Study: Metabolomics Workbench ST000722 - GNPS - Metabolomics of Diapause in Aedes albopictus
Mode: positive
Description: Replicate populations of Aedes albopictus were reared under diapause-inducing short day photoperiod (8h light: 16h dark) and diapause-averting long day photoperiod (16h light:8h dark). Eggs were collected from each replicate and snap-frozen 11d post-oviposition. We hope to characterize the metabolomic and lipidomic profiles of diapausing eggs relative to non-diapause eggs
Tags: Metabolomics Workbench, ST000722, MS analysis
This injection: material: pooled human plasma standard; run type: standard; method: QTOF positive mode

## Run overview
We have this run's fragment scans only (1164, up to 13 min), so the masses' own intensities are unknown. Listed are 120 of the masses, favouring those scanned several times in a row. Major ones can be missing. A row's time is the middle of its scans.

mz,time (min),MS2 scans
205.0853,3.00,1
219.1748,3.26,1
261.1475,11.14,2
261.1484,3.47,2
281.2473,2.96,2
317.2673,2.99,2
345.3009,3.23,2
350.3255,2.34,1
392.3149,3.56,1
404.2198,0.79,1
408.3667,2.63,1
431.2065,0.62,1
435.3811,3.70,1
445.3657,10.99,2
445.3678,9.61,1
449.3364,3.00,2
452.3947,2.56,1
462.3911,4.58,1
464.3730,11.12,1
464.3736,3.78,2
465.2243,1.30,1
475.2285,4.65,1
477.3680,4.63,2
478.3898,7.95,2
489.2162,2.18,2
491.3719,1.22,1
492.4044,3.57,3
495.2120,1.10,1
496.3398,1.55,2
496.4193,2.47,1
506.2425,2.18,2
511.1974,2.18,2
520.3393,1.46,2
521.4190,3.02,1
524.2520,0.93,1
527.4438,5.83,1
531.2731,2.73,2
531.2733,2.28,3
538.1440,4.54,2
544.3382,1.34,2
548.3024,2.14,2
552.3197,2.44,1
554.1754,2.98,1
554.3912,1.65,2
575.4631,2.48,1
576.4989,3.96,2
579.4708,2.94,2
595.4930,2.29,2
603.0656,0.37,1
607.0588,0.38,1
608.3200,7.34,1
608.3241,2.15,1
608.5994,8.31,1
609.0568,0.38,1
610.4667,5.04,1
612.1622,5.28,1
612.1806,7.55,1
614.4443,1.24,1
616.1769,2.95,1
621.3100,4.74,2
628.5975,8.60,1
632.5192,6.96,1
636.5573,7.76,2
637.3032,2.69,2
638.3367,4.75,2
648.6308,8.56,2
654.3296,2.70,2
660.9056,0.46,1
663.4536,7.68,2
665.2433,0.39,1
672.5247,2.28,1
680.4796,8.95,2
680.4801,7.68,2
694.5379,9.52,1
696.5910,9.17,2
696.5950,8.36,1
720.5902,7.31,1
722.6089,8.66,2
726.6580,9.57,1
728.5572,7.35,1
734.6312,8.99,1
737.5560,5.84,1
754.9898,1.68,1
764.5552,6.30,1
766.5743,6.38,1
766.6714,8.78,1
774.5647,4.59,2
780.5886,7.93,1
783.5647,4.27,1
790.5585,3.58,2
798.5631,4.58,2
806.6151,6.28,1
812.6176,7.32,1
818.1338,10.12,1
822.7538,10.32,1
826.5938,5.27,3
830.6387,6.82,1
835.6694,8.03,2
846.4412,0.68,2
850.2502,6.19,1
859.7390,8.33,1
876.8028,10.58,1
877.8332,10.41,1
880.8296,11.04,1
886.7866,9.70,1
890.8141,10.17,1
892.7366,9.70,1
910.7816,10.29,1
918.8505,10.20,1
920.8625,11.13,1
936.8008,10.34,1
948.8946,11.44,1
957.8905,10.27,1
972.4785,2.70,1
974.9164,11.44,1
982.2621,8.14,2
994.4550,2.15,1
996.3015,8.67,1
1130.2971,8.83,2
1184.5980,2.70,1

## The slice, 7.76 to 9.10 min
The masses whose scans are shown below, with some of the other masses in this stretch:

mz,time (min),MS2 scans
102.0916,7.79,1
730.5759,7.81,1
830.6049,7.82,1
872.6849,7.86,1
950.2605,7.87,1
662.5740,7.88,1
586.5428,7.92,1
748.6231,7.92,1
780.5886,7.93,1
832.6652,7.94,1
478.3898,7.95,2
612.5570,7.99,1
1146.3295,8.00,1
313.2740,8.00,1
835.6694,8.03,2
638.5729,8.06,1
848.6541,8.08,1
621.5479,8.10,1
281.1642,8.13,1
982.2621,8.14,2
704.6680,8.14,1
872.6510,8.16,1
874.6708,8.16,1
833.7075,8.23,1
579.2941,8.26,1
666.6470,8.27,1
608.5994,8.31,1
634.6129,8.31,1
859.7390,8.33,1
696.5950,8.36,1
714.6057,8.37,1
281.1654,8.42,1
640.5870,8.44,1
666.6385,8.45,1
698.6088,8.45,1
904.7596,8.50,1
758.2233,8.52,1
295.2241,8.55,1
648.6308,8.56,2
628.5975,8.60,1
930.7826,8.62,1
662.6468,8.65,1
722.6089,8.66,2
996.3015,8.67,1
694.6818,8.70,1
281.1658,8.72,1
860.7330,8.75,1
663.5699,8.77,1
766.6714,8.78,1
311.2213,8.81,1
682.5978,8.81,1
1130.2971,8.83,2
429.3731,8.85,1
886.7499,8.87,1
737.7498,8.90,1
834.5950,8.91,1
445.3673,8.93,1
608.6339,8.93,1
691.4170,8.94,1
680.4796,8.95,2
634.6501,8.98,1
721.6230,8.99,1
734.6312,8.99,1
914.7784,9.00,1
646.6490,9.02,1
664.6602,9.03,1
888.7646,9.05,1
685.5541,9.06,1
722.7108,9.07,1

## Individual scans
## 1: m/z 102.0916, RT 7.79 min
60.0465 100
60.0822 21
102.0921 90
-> Best ion formula, uncertain: C5H12NO+.

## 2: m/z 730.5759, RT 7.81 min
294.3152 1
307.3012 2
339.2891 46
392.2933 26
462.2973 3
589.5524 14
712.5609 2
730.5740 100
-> Assigned ions: 589.5524 C39H73O3+, 462.2973 C23H45NO6P+, 339.2891 C21H39O3+. Tentatively the lipid PE O-36:2 (C41H80NO7P, [M+H]+).

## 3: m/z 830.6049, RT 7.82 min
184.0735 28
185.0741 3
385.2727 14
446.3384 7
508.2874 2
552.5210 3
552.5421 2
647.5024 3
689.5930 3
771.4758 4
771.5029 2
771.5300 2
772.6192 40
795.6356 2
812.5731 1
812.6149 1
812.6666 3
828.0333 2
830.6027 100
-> Assigned product ions: 446.3384 C24H49NO4P+, 184.0735 C5H15NO4P+. Ion formula C49H85NO7P+; adduct and structure open. Class: Glycerophospholipids.

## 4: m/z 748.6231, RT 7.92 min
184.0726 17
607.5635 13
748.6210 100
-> Assigned product ions: 607.5635 C39H75O4+, 184.0726 C5H15NO4P+. Ion C42H87NO7P+, likely [M+H]+ of C42H86NO7P; structure open. Class: Glycerophospholipids.

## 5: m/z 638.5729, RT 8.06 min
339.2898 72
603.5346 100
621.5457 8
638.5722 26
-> Fragments: 621.5457 C39H73O5+, 603.5346 C39H71O4+, 339.2898 C21H39O3+. The fragments point to diacylglycerol: DG 18:1_18:1, C39H72O5, [M+NH4]+. Double-bond positions are not determined.

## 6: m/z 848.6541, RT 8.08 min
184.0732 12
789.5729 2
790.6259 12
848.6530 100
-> Best ion formula, uncertain: C50H91NO7P+.

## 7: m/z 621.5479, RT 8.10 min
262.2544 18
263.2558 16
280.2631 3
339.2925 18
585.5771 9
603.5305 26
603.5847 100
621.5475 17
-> Elutes with scan 5, and the two masses fit one molecule, C39H72O5, as [M+NH4]+ there and [M+H]+ here. That would make the ion C39H73O5+.

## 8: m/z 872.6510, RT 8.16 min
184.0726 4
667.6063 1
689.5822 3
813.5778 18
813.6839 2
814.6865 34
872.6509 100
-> Ion formula C50H92NNaO7P+; adduct and structure open.

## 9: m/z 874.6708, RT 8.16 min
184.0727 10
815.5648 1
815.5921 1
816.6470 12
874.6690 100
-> Assigned product ions: 815.5921 C49H84O7P+, 184.0727 C5H15NO4P+. Best ion formula, uncertain: C52H93NO7P+.

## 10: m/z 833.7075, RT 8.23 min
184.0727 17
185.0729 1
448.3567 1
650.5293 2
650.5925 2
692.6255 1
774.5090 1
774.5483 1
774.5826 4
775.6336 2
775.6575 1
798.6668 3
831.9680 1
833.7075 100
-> Fragments: 775.6336 C43H88N2O7P+, 184.0727 C5H15NO4P+. Ion C47H98N2O7P+, likely [M+H]+ of C47H97N2O7P; structure open.

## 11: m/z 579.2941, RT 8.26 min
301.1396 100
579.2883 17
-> Best ion formula, uncertain: C32H44NaO8+. A better scan would help confirm this.

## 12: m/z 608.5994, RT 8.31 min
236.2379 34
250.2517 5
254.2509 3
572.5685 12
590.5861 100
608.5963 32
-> Peaks explained: 590.5861 C39H76NO2+, 236.2379 C16H30N+. Tentatively the lipid Cer 39:1;O2 (C39H77NO3, [M+H]+).

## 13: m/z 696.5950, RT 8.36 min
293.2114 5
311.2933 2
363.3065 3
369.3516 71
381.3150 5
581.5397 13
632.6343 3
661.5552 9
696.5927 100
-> Assigned ions: 661.5552 C45H73O3+, 381.3150 C27H41O+, 369.3516 C27H45+, 293.2114 C18H29O3+. Likely the lipid CE 18:3;O2 (C45H74O4, [M+NH4]+).

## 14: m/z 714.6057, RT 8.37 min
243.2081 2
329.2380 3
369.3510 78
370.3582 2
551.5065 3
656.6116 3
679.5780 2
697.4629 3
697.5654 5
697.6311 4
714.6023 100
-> Tentatively the lipid CE 18:2;O3 (C45H76O5, [M+NH4]+).

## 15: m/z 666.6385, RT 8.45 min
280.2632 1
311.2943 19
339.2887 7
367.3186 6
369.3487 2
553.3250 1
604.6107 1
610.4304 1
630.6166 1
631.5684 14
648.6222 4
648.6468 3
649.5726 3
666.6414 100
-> Fragments: 339.2887 C21H39O3+, 311.2943 C20H39O2+. Ion formula C42H84NO4+; adduct and structure open.

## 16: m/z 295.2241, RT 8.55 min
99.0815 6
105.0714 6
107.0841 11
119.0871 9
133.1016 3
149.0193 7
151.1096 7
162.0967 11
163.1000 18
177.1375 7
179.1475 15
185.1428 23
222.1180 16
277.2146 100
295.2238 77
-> Neutral losses: H2O to 277.2146.

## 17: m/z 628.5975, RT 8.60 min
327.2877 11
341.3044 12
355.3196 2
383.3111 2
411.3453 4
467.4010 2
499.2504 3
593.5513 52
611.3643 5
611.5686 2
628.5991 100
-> Best ion formula, uncertain: C40H79NNaO2+. This ion alone may not settle the call.

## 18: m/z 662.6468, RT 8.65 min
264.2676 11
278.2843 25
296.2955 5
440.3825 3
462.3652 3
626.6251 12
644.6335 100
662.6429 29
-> Assigned ions: 644.6335 C43H82NO2+, 626.6251 C43H80NO+, 296.2955 C19H38NO+, 278.2843 C19H36N+, 264.2676 C18H34N+. Tentatively the lipid Cer 43:2;O2 (C43H83NO3, [M+H]+).

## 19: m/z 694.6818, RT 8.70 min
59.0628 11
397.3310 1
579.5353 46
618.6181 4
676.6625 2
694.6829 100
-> Likely inorganic or metal-containing ion.

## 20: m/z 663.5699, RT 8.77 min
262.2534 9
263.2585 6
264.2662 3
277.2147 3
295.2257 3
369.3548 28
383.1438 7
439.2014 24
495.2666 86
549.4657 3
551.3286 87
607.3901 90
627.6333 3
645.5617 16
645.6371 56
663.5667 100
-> Best ion formula, uncertain: C45H75O3+. This ion alone may not settle the call.

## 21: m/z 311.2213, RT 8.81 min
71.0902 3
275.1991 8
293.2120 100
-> Fragments: 293.2120 C18H29O3+, 275.1991 C18H27O2+. Ion C18H31O4+, likely [M+H]+ of C18H30O4; structure open.

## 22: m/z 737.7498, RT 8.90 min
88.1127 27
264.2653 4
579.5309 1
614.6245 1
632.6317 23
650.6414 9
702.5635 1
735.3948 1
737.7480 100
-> Ranked ion formulas (unconfirmed): C47H97N2O3+, score 0.28. Fragments with one fitting formula: 88.1127 C5H14N+.

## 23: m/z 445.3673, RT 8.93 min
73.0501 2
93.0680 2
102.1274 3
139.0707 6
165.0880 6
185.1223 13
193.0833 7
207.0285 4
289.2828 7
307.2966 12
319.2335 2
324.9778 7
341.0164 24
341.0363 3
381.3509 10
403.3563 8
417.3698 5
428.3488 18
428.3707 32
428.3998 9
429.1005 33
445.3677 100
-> Best ion formula, uncertain: C29H49O3+. This spectrum alone may not be enough to confirm it.

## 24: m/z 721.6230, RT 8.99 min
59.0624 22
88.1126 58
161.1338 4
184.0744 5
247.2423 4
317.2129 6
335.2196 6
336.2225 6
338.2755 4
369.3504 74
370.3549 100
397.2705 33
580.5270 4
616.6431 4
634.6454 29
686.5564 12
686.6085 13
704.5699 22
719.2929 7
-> Best ion formula, uncertain: C47H81N2O3+. This ion alone may not settle the call.

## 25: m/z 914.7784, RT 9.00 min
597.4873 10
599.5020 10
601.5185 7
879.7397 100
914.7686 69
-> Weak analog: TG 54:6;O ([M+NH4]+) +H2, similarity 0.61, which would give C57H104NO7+. Neutral losses: H2O + NH3 to 879.7397.

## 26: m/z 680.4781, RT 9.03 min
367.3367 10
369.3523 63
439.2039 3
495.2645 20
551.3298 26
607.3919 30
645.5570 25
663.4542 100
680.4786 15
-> Peaks explained: 663.4542 C42H64O4P+, 607.3919 C38H56O4P+, 551.3298 C34H48O4P+, 495.2645 C30H40O4P+, 369.3523 C27H45+, 367.3367 C27H43+. Tentatively Tris(2,4-di-tert-butylphenyl)phosphate, CC(C)(C)c1ccc(OP(=O)(Oc2ccc(C(C)(C)C)cc2C(C)(C)C)Oc2ccc(C(C)(C)C)cc2C(C)(C)C)c(C(C)(C)C)c1 (C42H63O4P, [M+NH4]+).
Ranked candidates for C42H63O4P [M+NH4]+: Tris(2,4-di-tert-butylphenyl)phosphate, CC(C)(C)c1ccc(OP(=O)(Oc2ccc(C(C)(C)C)cc2C(C)(C)C)Oc2ccc(C(C)(C)C)cc2C(C)(C)C)c(C(C)(C)C)c1, p=0.62; tris(3,5-ditert-butylphenyl) phosphate, CC(C)(C)c1cc(OP(=O)(Oc2cc(C(C)(C)C)cc(C(C)(C)C)c2)Oc2cc(C(C)(C)C)cc(C(C)(C)C)c2)cc(C(C)(C)C)c1, p=0.04; not listed, p=0.34

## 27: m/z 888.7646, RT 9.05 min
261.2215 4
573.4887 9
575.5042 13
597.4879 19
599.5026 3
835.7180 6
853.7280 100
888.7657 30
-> Ion C55H102NO7+, likely [M+NH4]+ of C55H98O7; structure open. Class: Glycerolipids.

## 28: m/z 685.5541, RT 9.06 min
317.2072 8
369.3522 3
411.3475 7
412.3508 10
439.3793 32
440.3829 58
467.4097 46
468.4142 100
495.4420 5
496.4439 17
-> Ion formula C45H74NaO3+; adduct and structure open. This ion alone may not settle the call. Much of the strong signal is not assigned to this ion.

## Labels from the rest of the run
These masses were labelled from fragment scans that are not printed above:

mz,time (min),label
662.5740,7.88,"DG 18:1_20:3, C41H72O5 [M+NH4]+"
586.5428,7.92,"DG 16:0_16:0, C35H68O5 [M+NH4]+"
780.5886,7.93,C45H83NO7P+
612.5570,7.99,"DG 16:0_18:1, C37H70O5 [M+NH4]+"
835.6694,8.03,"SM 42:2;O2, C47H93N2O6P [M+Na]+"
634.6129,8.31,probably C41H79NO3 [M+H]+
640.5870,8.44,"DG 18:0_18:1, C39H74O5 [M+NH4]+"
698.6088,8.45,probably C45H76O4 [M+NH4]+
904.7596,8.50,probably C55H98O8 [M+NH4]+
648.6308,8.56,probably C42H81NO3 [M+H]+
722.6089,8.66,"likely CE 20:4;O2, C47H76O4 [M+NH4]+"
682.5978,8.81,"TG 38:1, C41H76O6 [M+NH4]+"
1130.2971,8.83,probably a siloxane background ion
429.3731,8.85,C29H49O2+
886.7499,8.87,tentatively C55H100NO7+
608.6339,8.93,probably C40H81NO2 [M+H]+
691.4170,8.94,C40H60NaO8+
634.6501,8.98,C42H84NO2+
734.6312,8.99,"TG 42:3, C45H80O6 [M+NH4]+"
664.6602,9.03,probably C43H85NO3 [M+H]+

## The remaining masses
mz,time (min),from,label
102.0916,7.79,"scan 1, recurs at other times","tentatively C5H12NO+ (perhaps background, or a peak's tail)"
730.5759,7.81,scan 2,"tentatively PE O-36:2, C41H80NO7P [M+H]+"
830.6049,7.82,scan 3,C49H85NO7P+
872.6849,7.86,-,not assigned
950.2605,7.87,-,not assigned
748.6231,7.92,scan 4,probably C42H86NO7P [M+H]+
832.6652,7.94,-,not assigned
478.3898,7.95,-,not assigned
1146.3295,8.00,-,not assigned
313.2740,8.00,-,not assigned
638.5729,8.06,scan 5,"DG 18:1_18:1, C39H72O5 [M+NH4]+"
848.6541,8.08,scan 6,tentatively C50H91NO7P+
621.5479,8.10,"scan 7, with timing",probably [M+H]+ of the molecule that gives 638.5729 (DG 18:1_18:1)
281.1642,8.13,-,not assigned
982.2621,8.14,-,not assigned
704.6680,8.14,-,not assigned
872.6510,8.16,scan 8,probably C50H92NNaO7P+
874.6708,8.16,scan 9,tentatively C52H93NO7P+
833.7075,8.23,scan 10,probably C47H97N2O7P [M+H]+
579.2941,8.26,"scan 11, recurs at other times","tentatively C32H44NaO8+ (perhaps background, or a peak's tail)"
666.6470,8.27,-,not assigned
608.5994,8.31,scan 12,"tentatively Cer 39:1;O2, C39H77NO3 [M+H]+"
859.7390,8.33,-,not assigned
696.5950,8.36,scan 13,"likely CE 18:3;O2, C45H74O4 [M+NH4]+"
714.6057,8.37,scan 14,"tentatively CE 18:2;O3, C45H76O5 [M+NH4]+"
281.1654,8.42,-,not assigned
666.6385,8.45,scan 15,probably C42H84NO4+
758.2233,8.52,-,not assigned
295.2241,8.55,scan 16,not assigned
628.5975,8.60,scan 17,tentatively C40H79NNaO2+
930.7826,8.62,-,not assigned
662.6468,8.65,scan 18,"tentatively Cer 43:2;O2, C43H83NO3 [M+H]+"
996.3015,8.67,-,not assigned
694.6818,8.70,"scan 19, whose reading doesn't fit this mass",not assigned
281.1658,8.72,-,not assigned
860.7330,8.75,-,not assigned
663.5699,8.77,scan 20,tentatively C45H75O3+
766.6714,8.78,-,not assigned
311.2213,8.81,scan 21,probably C18H30O4 [M+H]+
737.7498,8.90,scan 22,not assigned
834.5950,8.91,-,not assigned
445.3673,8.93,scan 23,tentatively C29H49O3+
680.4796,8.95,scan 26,"tentatively Tris(2,4-di-tert-butylphenyl)phosphate, C42H63O4P [M+NH4]+, usually a lab contaminant"
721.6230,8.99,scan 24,tentatively C47H81N2O3+
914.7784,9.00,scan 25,not assigned
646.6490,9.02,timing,probably [M+H-H2O]+ of the molecule that gives 664.6602 (C43H85NO3)
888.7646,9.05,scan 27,probably C55H98O7 [M+NH4]+
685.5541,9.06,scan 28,probably C45H74NaO3+ (the spectrum may be mixed)
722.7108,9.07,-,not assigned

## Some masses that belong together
- At 8.06 min, 2 masses probably come from one molecule, DG 18:1_18:1 (C39H72O5): 638.5729 [M+NH4]+ and 621.5479 [M+H]+.
- At 9.03 min, 2 masses probably come from one molecule, C43H85NO3: 664.6602 [M+H]+ and 646.6490 [M+H-H2O]+.